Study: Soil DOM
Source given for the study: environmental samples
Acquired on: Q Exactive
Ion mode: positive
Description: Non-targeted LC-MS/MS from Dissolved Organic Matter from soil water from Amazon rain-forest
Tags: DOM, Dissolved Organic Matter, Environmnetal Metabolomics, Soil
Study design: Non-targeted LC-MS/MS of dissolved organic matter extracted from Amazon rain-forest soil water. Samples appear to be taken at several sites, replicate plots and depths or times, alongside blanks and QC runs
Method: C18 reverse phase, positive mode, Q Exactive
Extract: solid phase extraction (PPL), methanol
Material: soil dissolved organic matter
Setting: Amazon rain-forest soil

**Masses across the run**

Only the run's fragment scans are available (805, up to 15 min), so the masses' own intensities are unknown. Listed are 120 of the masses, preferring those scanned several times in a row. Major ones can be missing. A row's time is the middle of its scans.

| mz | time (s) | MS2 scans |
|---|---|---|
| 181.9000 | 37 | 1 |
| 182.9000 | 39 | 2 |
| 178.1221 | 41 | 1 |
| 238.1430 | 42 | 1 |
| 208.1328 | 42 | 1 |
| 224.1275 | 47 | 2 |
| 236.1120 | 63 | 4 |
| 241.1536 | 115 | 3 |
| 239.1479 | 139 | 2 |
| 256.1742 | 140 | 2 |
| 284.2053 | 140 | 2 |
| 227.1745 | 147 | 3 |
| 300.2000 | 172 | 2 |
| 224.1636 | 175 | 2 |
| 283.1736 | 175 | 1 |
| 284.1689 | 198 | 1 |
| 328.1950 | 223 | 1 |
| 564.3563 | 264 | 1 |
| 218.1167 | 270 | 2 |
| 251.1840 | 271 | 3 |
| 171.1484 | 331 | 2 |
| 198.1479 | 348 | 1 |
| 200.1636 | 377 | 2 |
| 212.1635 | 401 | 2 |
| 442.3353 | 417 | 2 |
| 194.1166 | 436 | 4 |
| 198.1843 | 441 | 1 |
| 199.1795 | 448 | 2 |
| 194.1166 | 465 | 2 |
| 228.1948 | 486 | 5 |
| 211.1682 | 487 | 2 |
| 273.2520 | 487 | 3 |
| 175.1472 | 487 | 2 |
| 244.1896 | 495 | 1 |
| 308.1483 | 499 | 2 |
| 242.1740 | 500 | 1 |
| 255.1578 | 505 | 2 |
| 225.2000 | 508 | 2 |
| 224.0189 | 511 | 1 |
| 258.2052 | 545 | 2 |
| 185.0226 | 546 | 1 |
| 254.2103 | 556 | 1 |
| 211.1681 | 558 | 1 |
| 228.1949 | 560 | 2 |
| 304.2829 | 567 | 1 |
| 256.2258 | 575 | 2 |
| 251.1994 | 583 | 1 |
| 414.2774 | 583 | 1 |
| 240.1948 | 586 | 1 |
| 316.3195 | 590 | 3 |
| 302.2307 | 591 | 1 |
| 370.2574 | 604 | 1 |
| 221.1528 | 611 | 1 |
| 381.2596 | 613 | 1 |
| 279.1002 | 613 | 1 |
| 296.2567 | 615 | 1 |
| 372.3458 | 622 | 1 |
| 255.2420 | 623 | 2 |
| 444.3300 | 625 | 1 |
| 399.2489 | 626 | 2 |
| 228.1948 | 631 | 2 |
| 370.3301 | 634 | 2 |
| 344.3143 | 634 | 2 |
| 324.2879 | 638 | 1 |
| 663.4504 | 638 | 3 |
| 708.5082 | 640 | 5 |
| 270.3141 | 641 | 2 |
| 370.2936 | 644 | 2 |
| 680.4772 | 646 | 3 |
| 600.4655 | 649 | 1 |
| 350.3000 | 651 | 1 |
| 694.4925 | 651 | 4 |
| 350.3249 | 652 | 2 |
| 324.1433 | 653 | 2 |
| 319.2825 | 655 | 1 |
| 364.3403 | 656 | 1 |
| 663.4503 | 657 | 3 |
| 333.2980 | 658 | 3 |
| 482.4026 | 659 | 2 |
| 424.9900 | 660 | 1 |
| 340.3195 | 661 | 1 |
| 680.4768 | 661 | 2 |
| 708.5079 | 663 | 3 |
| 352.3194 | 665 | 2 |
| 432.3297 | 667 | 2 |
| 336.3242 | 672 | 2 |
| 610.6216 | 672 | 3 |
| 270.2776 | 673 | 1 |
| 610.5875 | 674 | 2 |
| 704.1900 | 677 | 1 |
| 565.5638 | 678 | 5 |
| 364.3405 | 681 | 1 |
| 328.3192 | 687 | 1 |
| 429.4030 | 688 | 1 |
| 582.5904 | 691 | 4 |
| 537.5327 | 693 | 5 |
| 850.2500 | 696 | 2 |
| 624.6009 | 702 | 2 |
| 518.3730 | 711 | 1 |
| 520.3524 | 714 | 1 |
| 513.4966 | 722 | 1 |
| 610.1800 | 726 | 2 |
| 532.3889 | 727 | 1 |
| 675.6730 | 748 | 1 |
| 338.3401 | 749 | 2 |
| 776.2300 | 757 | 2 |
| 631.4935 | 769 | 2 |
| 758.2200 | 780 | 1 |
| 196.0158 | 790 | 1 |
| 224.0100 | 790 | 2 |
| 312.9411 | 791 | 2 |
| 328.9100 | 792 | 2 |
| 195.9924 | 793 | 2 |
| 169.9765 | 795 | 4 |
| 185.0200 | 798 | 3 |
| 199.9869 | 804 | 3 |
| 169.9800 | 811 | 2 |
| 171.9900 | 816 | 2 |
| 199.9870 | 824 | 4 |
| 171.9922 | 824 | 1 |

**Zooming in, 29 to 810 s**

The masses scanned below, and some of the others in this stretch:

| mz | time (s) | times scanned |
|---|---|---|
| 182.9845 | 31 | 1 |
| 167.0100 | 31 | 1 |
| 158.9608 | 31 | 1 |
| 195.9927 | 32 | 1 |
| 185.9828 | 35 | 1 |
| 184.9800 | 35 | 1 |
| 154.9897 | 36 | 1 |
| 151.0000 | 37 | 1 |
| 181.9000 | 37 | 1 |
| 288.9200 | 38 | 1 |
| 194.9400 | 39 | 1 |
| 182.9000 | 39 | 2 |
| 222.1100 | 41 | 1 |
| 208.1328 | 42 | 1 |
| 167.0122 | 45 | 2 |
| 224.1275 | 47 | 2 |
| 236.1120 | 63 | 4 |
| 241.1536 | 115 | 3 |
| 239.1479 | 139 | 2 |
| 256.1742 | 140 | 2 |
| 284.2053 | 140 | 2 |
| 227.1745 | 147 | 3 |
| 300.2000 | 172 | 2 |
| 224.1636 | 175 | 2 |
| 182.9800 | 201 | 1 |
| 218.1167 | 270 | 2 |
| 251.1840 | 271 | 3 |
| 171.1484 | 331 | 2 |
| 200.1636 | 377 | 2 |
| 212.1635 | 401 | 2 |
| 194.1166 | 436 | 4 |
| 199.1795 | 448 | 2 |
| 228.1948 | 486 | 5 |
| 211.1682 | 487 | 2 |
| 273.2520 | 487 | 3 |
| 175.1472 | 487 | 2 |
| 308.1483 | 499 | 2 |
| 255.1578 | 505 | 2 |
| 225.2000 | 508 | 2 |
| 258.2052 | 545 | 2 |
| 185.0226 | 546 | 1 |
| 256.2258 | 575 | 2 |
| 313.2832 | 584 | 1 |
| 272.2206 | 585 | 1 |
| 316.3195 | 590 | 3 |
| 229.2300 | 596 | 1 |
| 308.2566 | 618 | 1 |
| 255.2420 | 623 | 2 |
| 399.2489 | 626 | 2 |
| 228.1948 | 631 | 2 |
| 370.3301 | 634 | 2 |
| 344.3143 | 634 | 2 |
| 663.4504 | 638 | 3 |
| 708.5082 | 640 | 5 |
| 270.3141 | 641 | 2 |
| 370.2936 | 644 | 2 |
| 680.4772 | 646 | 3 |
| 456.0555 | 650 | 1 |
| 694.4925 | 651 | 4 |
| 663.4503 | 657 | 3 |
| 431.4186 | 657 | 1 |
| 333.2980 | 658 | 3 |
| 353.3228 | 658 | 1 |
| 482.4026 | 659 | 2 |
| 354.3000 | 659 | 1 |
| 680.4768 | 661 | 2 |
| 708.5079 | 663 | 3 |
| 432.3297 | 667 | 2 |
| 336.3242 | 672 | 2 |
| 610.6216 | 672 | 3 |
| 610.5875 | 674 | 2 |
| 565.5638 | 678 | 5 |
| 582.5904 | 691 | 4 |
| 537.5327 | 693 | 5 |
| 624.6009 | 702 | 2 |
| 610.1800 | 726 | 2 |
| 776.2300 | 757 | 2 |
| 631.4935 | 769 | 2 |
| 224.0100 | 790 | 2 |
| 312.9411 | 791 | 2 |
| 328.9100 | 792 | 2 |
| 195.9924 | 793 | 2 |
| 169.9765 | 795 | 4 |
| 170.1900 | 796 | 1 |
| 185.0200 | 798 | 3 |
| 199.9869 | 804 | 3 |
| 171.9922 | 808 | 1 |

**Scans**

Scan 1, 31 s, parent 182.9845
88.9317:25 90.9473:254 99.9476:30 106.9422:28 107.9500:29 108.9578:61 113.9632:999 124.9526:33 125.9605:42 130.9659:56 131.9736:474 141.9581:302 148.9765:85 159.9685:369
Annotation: Likely iron adduct ion: FeC5H7N2O2+. Estimated probability 0.91.

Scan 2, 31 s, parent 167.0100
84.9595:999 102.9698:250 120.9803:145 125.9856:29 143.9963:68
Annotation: Likely calcium adduct ion: CaC3H8N2O2Na+. Estimated probability 0.86.

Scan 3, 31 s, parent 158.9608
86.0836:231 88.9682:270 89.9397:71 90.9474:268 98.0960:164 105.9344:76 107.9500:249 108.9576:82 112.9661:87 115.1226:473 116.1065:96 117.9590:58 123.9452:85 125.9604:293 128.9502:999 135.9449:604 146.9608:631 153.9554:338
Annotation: Reads as inorganic or metal-containing ion. Estimated probability 0.80.

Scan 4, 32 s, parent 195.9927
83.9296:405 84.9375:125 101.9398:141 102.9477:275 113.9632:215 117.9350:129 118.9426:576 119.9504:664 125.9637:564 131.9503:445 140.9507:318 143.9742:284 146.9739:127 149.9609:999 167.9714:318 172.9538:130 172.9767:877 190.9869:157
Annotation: Reads as inorganic or metal-containing ion. Estimated probability 0.80.

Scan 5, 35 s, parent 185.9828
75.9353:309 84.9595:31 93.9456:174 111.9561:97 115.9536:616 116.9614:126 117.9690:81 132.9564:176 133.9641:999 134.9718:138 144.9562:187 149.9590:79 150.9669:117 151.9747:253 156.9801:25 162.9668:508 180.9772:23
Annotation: Reads as inorganic or metal-containing ion. Estimated probability 0.80.

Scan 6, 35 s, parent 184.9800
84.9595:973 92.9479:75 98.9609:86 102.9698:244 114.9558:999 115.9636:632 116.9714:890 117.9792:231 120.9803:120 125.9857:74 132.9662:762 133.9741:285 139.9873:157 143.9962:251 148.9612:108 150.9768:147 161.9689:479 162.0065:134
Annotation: Reads as inorganic or metal-containing ion. Estimated probability 0.80.

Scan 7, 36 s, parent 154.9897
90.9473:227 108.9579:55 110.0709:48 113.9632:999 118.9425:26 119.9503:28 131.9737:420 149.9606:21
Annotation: Reads as inorganic or metal-containing ion. Estimated probability 0.80.

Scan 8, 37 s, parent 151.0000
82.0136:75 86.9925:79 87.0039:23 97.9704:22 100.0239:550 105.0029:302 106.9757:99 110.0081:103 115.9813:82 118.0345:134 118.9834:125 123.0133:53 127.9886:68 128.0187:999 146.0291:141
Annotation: Likely magnesium adduct ion: MgC3H8O3Cl+. Estimated probability 0.51.

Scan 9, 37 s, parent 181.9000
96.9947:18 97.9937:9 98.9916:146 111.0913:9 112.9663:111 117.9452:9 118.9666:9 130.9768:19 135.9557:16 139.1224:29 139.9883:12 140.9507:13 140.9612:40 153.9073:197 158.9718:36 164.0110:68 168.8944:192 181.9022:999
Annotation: Reads as inorganic or metal-containing ion. Estimated probability 0.80.

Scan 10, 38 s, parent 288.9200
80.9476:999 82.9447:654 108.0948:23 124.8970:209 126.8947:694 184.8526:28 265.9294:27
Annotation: Reads as inorganic or metal-containing ion. Estimated probability 0.80.

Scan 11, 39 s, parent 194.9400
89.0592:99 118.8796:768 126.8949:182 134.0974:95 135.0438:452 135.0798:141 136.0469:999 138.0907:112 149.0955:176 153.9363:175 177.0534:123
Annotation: Unassigned.

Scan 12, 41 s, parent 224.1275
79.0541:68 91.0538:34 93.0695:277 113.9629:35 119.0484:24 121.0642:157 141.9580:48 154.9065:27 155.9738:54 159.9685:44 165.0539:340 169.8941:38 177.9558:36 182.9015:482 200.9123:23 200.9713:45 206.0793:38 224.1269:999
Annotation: The ion is C12H18NO3+. This scan alone may not settle the call. Estimated probability 0.97.
Annotated peaks:
79.0541 C6H7+ (loss of C6H11NO3)
91.0538 C7H7+ (loss of C5H11NO3)
93.0695 C7H9+ (loss of C5H9NO3)
119.0484 C8H7O+ (loss of C4H11NO2)
121.0642 C8H9O+ (loss of C4H9NO2)
165.0539 C9H9O3+ (loss of C3H9N)
224.1269 C12H18NO3+ (precursor)

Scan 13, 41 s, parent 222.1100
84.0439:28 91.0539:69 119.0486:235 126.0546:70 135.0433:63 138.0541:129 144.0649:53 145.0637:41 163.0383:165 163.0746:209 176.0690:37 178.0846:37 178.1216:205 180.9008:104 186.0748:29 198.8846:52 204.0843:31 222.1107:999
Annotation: Likely formula C12H15NO3 ([M+H]+, ion C12H16NO3+). Estimated probability 0.83.
Annotated peaks:
84.0439 C4H6NO+ (loss of C8H10O2)
91.0539 C7H7+ (loss of C5H9NO3)
119.0486 C8H7O+ (loss of C4H9NO2)
126.0546 C6H8NO2+ (loss of C6H8O)
135.0433 C8H7O2+ (loss of C4H9NO)
138.0541 C7H8NO2+ (loss of C5H8O)
144.0649 C6H10NO3+ (loss of C6H6)
145.0637 C10H9O+ (loss of C2H7NO2)
163.0383 C9H7O3+ (loss of C3H9N)
163.0746 C10H11O2+ (loss of C2H5NO)
176.0690 C10H10NO2+ (loss of C2H6O)
178.0846 C10H12NO2+ (loss of C2H4O)
178.1216 C11H16NO+ (loss of CO2)
222.1107 C12H16NO3+ (precursor)

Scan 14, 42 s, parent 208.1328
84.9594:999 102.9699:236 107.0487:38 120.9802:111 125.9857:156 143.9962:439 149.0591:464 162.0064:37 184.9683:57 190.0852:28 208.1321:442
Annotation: Tentative composition C12H18NO2+. Some main peaks are unassigned, so the spectrum may be mixed.

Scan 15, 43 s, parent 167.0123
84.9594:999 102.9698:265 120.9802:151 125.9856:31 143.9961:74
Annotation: Reads as inorganic or metal-containing ion. Estimated probability 0.80.

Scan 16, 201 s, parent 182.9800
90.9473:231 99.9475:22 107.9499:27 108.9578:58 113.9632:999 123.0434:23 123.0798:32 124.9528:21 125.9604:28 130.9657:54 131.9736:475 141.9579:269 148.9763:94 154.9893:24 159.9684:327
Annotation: Reads as inorganic or metal-containing ion. Estimated probability 0.80.

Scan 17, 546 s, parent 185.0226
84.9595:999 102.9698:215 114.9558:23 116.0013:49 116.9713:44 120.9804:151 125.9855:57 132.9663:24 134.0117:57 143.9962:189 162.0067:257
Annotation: Likely calcium adduct ion: CaC5H9N2O3+. Estimated probability 0.93.

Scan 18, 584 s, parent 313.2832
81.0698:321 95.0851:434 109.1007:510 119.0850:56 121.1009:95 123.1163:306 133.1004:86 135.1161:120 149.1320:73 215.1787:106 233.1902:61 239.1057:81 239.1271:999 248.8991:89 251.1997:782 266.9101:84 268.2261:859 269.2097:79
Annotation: Neutral losses: C2H7N to 268.2261. Fragments with one fitting formula: 123.1163 C9H15+, 109.1007 C8H13+, 95.0851 C7H11+, 81.0698 C6H9+.

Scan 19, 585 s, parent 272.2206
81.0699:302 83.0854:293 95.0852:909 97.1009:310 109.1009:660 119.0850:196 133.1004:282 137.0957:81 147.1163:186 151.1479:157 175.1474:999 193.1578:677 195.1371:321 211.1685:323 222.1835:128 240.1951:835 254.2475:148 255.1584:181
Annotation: The ion is C15H30NO3+. Estimated probability 1.00.
Annotated peaks:
81.0699 C6H9+ (loss of C9H21NO3)
83.0854 C6H11+ (loss of C9H19NO3)
95.0852 C7H11+ (loss of C8H19NO3)
97.1009 C7H13+ (loss of C8H17NO3)
109.1009 C8H13+ (loss of C7H17NO3)
119.0850 C9H11+
133.1004 C10H13+
137.0957 C9H13O+
147.1163 C11H15+
151.1479 C11H19+ (loss of C4H11NO3)
175.1474 C13H19+
193.1578 C13H21O+
195.1371 C12H19O2+
211.1685 C13H23O2+ (loss of C2H7NO)
222.1835 C14H24NO+
240.1951 C14H26NO2+ (loss of CH4O)

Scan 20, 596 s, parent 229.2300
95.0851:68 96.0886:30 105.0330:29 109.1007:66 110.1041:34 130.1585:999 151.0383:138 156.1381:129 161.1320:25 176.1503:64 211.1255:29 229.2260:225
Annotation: Not annotated.

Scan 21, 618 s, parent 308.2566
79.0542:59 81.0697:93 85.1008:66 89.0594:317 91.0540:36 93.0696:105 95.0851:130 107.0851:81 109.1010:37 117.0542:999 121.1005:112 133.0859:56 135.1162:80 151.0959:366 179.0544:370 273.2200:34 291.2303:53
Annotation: The ion is C19H34NO2+. This scan alone may not settle the call. Some main peaks are unassigned, so the spectrum may be mixed.

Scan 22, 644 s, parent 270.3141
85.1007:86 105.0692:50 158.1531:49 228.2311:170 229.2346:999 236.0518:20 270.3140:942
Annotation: The ion is C18H40N+. Some main peaks are unassigned, so the spectrum may be mixed.

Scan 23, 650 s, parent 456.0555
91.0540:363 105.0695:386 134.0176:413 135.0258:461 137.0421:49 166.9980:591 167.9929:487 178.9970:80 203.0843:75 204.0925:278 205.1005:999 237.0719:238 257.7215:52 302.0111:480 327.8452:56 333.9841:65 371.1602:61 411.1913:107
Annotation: Fragments with one fitting formula: 105.0695 C8H9+, 91.0540 C7H7+. Possible markers: 91.0540 (benzyl or tropylium). Tentative formulas, best first: C22H18NO6S2+ 0.20.

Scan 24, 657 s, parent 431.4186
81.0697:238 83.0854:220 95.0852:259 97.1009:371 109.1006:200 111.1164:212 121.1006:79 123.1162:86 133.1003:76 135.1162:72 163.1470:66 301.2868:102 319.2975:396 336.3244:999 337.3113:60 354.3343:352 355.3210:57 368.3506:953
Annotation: Tentative composition C25H55N2O3+. Estimated probability 0.70.
Annotated peaks:
81.0697 C6H9+
83.0854 C6H11+
95.0852 C7H11+
97.1009 C7H13+
109.1006 C8H13+
111.1164 C8H15+
121.1006 C9H13+
123.1162 C9H15+
133.1003 C10H13+
135.1162 C10H15+
163.1470 C12H19+
336.3244 C22H42NO+
354.3343 C22H44NO2+
368.3506 C23H46NO2+

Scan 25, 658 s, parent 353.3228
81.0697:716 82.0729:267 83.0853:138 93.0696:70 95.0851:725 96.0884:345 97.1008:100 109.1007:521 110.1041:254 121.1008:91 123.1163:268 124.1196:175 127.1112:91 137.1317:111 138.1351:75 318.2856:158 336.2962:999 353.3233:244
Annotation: The ion is C22H42NO2+. What was isolated is the M+1 isotope of that ion. Estimated probability 0.94.

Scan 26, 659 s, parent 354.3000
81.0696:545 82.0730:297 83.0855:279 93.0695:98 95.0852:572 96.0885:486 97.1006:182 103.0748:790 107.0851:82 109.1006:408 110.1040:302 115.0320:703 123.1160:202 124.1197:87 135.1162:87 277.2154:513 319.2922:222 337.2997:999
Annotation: Fragments with one fitting formula: 135.1162 C10H15+, 123.1160 C9H15+, 109.1006 C8H13+, 107.0851 C8H11+, 103.0748 C5H11O2+, 97.1006 C7H13+, 95.0852 C7H11+, 93.0695 C7H9+, 83.0855 C6H11+, 81.0696 C6H9+.

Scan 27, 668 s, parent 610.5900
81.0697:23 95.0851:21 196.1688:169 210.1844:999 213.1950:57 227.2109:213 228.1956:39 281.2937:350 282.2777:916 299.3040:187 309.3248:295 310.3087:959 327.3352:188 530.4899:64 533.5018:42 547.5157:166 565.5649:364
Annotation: Tentative formulas, best first: C42H76NO+ 0.17.

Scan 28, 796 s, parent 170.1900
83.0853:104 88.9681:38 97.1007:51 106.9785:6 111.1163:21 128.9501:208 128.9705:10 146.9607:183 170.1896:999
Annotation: Tentative composition C11H24N+. The call may need more than this one scan.

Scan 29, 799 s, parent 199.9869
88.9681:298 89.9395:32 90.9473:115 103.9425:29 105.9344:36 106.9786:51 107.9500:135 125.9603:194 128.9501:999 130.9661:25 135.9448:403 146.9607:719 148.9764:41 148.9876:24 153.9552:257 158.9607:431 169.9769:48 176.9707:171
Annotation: Reads as inorganic or metal-containing ion. Estimated probability 0.80.

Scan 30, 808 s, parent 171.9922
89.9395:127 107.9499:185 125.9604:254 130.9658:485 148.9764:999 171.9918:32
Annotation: Reads as inorganic or metal-containing ion. Estimated probability 0.80.

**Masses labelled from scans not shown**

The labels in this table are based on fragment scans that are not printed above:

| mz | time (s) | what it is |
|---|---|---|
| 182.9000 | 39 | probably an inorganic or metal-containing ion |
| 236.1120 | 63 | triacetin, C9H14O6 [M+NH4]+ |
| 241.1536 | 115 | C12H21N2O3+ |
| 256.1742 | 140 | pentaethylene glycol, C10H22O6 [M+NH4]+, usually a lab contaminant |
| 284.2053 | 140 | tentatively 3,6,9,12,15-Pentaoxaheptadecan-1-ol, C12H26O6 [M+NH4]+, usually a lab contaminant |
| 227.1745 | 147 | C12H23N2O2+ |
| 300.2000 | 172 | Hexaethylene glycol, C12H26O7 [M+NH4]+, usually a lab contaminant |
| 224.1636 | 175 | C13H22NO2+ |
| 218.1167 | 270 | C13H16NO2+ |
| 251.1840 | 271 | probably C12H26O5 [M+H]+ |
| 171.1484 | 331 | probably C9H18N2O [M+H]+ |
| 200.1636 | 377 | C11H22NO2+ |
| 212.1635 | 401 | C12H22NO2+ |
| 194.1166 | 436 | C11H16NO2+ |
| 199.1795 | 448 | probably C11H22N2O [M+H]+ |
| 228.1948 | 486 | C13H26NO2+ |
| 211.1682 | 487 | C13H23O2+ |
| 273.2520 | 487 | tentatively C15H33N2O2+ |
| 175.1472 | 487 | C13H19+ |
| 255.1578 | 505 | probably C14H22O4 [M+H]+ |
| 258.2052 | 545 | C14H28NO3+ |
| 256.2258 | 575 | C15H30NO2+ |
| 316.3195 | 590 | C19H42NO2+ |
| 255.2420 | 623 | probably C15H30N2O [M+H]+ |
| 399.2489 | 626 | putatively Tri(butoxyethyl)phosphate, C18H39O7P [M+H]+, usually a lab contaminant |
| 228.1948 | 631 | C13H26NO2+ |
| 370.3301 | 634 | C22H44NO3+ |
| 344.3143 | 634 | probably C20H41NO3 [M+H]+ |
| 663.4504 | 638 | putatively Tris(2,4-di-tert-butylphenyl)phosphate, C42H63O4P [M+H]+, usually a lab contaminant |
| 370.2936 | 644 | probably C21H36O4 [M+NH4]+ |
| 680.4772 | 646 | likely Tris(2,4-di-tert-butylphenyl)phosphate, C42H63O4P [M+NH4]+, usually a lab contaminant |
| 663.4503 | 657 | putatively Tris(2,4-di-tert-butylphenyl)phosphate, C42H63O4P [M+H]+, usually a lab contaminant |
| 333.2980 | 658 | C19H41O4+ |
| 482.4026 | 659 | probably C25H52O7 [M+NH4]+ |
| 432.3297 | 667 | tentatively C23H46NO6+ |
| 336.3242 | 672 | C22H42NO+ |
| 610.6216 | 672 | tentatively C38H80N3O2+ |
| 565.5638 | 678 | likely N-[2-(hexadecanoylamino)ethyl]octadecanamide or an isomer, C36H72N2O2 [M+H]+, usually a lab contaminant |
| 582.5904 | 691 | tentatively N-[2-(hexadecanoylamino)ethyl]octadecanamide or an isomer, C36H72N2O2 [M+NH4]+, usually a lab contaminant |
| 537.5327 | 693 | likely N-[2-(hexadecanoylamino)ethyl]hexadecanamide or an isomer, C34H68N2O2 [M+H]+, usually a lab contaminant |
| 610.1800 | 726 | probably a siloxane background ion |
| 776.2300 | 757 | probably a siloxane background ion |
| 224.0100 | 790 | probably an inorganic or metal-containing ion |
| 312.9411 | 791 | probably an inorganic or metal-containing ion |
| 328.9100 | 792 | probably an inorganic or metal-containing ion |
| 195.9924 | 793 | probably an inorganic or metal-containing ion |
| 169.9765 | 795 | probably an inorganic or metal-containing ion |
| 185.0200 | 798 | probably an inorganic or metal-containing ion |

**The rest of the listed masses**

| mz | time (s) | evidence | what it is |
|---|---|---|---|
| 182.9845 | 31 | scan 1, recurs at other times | probably an iron adduct ion (perhaps background, or a peak's tail) |
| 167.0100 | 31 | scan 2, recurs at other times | probably a calcium adduct ion (perhaps background, or a peak's tail) |
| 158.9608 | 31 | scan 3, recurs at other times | probably an inorganic or metal-containing ion (perhaps background, or a peak's tail) |
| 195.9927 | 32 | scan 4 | probably an inorganic or metal-containing ion |
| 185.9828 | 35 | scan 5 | probably an inorganic or metal-containing ion |
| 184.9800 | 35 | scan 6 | probably an inorganic or metal-containing ion |
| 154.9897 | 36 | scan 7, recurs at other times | probably an inorganic or metal-containing ion (perhaps background, or a peak's tail) |
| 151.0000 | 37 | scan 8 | probably a magnesium adduct ion |
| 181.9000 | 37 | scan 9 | probably an inorganic or metal-containing ion |
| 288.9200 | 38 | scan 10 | probably an inorganic or metal-containing ion |
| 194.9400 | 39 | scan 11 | unknown |
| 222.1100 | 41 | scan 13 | probably C12H15NO3 [M+H]+ |
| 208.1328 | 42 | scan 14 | tentatively C12H18NO2+ (the spectrum may be mixed) |
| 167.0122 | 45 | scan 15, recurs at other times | probably an inorganic or metal-containing ion (perhaps background, or a peak's tail) |
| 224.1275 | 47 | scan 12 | probably C12H18NO3+ |
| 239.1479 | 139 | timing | probably [M+H]+ of the molecule that gives 256.1742 (pentaethylene glycol), usually a lab contaminant |
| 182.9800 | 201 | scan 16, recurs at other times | probably an inorganic or metal-containing ion (perhaps background, or a peak's tail) |
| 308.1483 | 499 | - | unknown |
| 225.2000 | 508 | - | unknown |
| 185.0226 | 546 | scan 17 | probably a calcium adduct ion |
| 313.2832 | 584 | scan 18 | unknown |
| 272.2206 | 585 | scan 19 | C15H30NO3+ |
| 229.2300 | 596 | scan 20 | unknown |
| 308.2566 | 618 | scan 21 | probably C19H34NO2+ (the spectrum may be mixed) |
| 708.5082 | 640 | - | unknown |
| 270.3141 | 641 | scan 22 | probably C18H40N+ (the spectrum may be mixed) |
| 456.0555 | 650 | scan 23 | unknown |
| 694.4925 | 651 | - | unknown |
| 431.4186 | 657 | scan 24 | tentatively C25H55N2O3+ |
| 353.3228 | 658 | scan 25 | perhaps an isotope peak of C22H42NO2+ |
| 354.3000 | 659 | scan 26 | unknown |
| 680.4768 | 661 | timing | probably [M+NH4]+ of the molecule that gives 663.4503 (putatively Tris(2,4-di-tert-butylphenyl)phosphate), usually a lab contaminant |
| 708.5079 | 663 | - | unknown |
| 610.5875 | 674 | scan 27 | unknown |
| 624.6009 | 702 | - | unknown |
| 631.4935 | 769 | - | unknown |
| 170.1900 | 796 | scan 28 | tentatively C11H24N+ |
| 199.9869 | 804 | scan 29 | probably an inorganic or metal-containing ion |
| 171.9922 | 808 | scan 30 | probably an inorganic or metal-containing ion |

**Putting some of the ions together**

- At 140 s, 2 masses probably come from one molecule, pentaethylene glycol (C10H22O6), usually a lab contaminant: 256.1742 [M+NH4]+ and 239.1479 [M+H]+.
- At 657 s, 2 masses probably come from one molecule, putatively Tris(2,4-di-tert-butylphenyl)phosphate (C42H63O4P), usually a lab contaminant: 663.4503 [M+H]+ and 680.4768 [M+NH4]+.